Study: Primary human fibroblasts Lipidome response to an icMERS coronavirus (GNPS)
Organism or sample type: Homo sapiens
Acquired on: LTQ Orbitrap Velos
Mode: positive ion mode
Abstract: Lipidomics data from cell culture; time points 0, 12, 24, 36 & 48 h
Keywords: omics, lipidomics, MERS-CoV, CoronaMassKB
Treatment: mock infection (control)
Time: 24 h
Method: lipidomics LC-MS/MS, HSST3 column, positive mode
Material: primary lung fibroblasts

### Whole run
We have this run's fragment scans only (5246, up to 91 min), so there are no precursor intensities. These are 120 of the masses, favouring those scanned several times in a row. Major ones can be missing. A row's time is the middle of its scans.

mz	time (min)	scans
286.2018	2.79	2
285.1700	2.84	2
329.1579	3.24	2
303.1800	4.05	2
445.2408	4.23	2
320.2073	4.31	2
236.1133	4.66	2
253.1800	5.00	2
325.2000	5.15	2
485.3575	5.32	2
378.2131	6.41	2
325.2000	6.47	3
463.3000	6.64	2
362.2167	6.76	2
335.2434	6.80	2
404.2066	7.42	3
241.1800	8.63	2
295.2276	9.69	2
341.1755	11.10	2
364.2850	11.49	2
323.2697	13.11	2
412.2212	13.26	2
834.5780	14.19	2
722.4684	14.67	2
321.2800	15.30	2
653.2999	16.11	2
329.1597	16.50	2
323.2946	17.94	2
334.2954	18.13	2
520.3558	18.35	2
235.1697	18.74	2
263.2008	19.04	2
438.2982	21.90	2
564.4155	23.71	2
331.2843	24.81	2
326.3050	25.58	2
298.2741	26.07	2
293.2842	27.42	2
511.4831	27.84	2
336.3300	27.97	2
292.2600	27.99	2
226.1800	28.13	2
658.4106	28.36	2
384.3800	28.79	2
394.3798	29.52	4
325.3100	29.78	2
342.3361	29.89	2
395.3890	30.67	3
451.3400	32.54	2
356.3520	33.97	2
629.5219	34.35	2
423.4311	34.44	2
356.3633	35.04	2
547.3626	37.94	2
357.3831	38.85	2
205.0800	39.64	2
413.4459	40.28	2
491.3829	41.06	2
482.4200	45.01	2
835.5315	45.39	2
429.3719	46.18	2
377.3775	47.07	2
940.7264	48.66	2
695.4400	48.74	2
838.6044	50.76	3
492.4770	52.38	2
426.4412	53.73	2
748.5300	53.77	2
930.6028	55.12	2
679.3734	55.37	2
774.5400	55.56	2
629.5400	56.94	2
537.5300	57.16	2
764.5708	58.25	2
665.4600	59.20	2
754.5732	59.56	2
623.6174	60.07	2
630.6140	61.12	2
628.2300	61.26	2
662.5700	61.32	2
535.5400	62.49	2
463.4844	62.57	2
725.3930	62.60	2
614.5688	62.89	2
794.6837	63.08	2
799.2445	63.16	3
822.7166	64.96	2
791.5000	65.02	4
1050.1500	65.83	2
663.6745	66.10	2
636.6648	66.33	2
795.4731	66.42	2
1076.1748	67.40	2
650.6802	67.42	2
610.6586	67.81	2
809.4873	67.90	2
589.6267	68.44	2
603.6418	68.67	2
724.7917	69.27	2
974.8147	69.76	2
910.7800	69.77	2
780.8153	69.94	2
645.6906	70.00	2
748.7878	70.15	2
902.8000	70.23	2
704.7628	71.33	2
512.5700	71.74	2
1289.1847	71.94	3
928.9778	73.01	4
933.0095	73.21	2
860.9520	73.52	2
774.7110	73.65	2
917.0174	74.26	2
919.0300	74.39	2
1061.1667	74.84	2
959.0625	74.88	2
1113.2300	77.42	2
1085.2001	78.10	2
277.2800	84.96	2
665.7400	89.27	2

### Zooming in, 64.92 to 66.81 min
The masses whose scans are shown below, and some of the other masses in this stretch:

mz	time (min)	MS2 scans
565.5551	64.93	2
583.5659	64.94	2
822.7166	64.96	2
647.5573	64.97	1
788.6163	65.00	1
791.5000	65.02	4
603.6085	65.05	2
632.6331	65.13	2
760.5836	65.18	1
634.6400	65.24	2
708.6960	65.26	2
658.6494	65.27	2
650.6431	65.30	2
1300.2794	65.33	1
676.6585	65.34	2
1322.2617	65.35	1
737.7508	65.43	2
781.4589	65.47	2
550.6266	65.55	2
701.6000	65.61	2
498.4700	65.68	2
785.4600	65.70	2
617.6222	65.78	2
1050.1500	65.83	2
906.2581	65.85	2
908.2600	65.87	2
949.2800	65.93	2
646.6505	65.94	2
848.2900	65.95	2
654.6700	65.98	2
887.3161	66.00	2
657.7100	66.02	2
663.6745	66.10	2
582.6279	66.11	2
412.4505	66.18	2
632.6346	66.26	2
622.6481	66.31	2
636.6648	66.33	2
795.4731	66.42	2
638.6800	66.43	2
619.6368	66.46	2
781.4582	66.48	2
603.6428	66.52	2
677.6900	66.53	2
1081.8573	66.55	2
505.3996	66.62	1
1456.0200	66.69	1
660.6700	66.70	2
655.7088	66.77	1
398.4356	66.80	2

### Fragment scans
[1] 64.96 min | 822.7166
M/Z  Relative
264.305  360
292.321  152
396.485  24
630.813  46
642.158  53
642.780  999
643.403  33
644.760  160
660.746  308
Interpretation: The ion is C50H96NO7+. A better scan would help confirm this. Much of the strong signal is not assigned to this ion.

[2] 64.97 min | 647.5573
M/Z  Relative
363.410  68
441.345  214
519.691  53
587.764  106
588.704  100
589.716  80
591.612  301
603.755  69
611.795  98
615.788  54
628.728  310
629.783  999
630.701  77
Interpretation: Best ion formula, uncertain: C39H76NaO5+. This ion alone may not settle the call.

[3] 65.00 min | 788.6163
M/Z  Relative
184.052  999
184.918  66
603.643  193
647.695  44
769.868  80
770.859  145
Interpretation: Tentatively the lipid PC 36:1 (C44H86NO8P, [M+H]+). A better scan would help confirm this. (p = 0.66).
Annotated peaks:
603.643 C42H83O+

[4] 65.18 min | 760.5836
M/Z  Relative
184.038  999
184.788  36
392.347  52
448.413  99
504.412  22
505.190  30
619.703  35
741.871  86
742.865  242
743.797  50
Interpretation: Tentatively the lipid PC 34:1 (C42H82NO8P, [M+H]+). A better scan would help confirm this. (p = 0.65).
Annotated peaks:
448.413 C29H54NO2+

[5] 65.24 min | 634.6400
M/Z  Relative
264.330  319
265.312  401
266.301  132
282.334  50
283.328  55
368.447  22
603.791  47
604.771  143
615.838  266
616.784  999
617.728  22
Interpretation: Likely inorganic or metal-containing ion. (p = 0.80)

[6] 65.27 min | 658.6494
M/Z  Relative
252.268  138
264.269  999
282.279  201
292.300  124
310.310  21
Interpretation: ceramide; Cer 18:1;O2/26:1; C44H85NO3; [M+H-H2O]+.
Annotated peaks:
252.268 C17H34N+
264.269 C18H34N+
282.279 C18H36NO+
292.300 C20H38N+

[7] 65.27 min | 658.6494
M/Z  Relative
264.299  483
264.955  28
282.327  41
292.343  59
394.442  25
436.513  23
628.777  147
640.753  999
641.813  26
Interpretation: The ion is C44H84NO2+. A better scan would help confirm this. Much of the strong signal is not assigned to this ion.

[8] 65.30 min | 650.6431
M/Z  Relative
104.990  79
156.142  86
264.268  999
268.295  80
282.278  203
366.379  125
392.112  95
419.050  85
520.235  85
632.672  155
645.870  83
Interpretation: The fragments point to ceramide: Cer 18:1;O2/24:0, C42H83NO3, [M+H]+.
Annotated peaks:
264.268 C18H34N+
282.278 C18H36NO+

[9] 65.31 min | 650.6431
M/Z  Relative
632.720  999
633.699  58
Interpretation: Best ion formula, uncertain: C42H84NO3+. Much of the strong signal is not assigned to this ion.

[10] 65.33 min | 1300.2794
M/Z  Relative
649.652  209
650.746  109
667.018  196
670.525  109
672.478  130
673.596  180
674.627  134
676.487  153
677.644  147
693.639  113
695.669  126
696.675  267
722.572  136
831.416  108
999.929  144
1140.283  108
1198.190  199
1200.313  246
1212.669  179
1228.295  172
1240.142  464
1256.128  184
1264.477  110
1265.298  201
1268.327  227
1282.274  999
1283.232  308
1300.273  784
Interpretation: Best ion formula, uncertain: C84H167N2O6+. This ion alone may not settle the call. Much of the strong signal is not assigned to this ion.

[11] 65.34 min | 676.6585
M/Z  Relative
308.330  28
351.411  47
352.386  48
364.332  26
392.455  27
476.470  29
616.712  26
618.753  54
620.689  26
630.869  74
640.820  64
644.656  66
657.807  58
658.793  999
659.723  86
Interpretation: The ion is C44H86NO3+. A better scan would help confirm this.

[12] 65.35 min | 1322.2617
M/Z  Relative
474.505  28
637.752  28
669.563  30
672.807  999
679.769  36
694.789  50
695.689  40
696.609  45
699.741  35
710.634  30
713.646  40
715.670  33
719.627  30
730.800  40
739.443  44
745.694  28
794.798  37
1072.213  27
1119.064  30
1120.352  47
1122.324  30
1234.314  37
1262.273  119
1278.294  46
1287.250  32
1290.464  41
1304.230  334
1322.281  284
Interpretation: Best ion formula, uncertain: C84H166N2NaO6+. This ion alone may not settle the call. Much of the strong signal is not assigned to this ion.

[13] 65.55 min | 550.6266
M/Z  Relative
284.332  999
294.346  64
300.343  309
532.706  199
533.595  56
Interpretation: The ion is C38H80N+. (p = 0.92). Likely class: Organonitrogen compounds.
Annotated peaks:
284.332 C19H42N+

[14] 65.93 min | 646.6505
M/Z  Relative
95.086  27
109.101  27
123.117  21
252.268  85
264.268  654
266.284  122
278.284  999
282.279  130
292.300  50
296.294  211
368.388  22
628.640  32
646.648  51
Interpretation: [M+H-H2O]+ of Cer 43:1;O2, C43H85NO3 (rule-based lipid annotation). Sum composition; the individual chains are not resolved.
Annotated peaks:
252.268 C17H34N+
264.268 C18H34N+
266.284 C18H36N+
278.284 C19H36N+
282.279 C18H36NO+
292.300 C20H38N+
296.294 C19H38NO+
646.648 C43H84NO2+ (precursor)

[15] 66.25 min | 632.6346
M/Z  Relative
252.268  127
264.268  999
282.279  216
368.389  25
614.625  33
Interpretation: Fragments are those of a ceramide. Mass fits Cer 18:1;O2/24:0, C42H83NO3, as [M+H-H2O]+.
Annotated peaks:
252.268 C17H34N+
264.268 C18H34N+
282.279 C18H36NO+

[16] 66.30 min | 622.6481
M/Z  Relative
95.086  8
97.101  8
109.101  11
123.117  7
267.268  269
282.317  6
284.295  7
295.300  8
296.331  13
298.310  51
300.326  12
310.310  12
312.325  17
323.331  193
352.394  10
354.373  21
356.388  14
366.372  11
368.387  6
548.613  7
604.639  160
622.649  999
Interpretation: Likely formula C41H83NO2 ([M+H]+, ion C41H84NO2+). (p = 0.86).
Annotated peaks:
109.101 C8H13+
267.268 C18H35O+
296.331 C20H42N+
298.310 C19H40NO+
300.326 C19H42NO+
310.310 C20H40NO+
312.325 C20H42NO+
323.331 C22H43O+
354.373 C23H48NO+
356.388 C23H50NO+
604.639 C41H82NO+ (H2O lost)
622.649 C41H84NO2+ (precursor)

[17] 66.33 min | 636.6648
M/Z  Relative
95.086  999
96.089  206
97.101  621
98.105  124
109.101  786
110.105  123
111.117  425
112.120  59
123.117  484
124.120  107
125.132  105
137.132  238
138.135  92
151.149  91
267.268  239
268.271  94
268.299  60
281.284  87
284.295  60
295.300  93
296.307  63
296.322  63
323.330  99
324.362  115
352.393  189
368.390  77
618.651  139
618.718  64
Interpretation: The ion is C42H86NO2+. (p = 0.93).
Annotated peaks:
95.086 C7H11+
97.101 C7H13+
109.101 C8H13+
111.117 C8H15+
123.117 C9H15+
125.132 C9H17+
137.132 C10H17+
151.149 C11H19+
267.268 C18H35O+
268.299 C18H38N+
281.284 C19H37O+
284.295 C18H38NO+
295.300 C20H39O+
323.330 C22H43O+
324.362 C22H46N+
352.393 C24H50N+
368.390 C24H50NO+
618.651 C42H84NO+ (H2O lost)

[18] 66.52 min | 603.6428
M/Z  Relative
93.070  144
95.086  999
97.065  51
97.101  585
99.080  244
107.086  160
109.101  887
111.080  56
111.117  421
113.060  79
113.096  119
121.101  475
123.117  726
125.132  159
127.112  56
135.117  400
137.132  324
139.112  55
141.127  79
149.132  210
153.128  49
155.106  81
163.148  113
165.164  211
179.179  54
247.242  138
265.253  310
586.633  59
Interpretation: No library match. Candidate ion formulas, none certain: C42H83O+, score 0.67. Top candidate: [M+H]+ of C42H82O. If C42H83O+: peaks explained: 265.253 C18H33O+, 247.242 C18H31+, 179.179 C13H23+, 165.164 C12H21+, 163.148 C12H19+, 153.128 C10H17O+, 149.132 C11H17+, 141.127 C9H17O+, 139.112 C9H15O+, 137.132 C10H17+, 135.117 C10H15+, 127.112 C8H15O+, 125.132 C9H17+, 123.117 C9H15+, 121.101 C9H13+, 113.096 C7H13O+, 111.117 C8H15+, 111.080 C7H11O+, 109.101 C8H13+, 107.086 C8H11+, 99.080 C6H11O+, 97.101 C7H13+, 97.065 C6H9O+, 95.086 C7H11+, 93.070 C7H9+.

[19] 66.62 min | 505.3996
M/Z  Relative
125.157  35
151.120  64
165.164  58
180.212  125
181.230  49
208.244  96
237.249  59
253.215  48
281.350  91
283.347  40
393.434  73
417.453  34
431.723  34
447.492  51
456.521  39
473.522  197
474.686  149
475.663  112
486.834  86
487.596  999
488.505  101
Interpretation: Best ion formula, uncertain: C30H53N2O4+. A better scan would help confirm this.

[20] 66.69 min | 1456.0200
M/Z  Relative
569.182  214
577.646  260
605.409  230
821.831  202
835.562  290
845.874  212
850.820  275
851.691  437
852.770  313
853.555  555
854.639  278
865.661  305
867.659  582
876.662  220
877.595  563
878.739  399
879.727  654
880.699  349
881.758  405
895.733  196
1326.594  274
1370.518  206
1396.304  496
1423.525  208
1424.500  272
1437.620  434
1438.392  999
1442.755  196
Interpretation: Best ion formula, uncertain: C81H149O17P2+. This ion alone may not settle the call. Much of the strong signal is not assigned to this ion.

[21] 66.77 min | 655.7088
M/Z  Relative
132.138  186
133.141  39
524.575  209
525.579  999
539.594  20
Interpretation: Likely inorganic or metal-containing ion. (p = 0.80)

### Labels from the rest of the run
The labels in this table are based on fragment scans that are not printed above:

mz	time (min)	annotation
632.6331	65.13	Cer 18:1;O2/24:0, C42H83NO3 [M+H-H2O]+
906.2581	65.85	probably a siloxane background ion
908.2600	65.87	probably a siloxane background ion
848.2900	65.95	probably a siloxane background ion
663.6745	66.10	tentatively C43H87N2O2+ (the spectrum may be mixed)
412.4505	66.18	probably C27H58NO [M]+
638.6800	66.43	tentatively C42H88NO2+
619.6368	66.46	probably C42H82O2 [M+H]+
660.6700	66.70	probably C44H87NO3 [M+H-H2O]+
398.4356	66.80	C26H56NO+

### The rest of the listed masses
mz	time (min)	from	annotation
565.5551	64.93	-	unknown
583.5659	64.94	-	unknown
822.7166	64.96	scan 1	probably C50H96NO7+ (the spectrum may be mixed)
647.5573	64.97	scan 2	tentatively C39H76NaO5+
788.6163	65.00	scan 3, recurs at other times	tentatively PC 36:1, C44H86NO8P [M+H]+ (perhaps background, or a peak's tail)
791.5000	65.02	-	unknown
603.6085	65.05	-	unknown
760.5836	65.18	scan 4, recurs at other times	tentatively PC 34:1, C42H82NO8P [M+H]+ (perhaps background, or a peak's tail)
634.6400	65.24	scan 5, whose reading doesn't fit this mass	unknown
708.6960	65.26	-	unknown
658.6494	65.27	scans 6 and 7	Cer 18:1;O2/26:1, C44H85NO3 [M+H-H2O]+
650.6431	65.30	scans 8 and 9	Cer 18:1;O2/24:0, C42H83NO3 [M+H]+
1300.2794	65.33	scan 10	tentatively C84H167N2O6+ (the spectrum may be mixed)
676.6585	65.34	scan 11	probably C44H86NO3+
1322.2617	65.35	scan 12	tentatively C84H166N2NaO6+ (the spectrum may be mixed)
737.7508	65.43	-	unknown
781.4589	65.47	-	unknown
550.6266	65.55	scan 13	C38H80N+
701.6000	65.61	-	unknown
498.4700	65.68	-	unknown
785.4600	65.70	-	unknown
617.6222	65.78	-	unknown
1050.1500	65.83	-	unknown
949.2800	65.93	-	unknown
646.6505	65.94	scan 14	Cer 43:1;O2, C43H85NO3 [M+H-H2O]+
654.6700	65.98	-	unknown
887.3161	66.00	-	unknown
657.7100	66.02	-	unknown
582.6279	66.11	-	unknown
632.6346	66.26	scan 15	Cer 18:1;O2/24:0, C42H83NO3 [M+H-H2O]+
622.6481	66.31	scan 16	probably C41H83NO2 [M+H]+
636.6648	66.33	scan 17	C42H86NO2+
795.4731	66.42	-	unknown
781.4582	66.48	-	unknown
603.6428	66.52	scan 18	unknown
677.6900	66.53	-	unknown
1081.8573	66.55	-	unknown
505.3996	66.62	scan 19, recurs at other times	tentatively C30H53N2O4+ (perhaps background, or a peak's tail)
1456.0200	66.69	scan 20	tentatively C81H149O17P2+ (the spectrum may be mixed)
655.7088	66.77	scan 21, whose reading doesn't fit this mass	unknown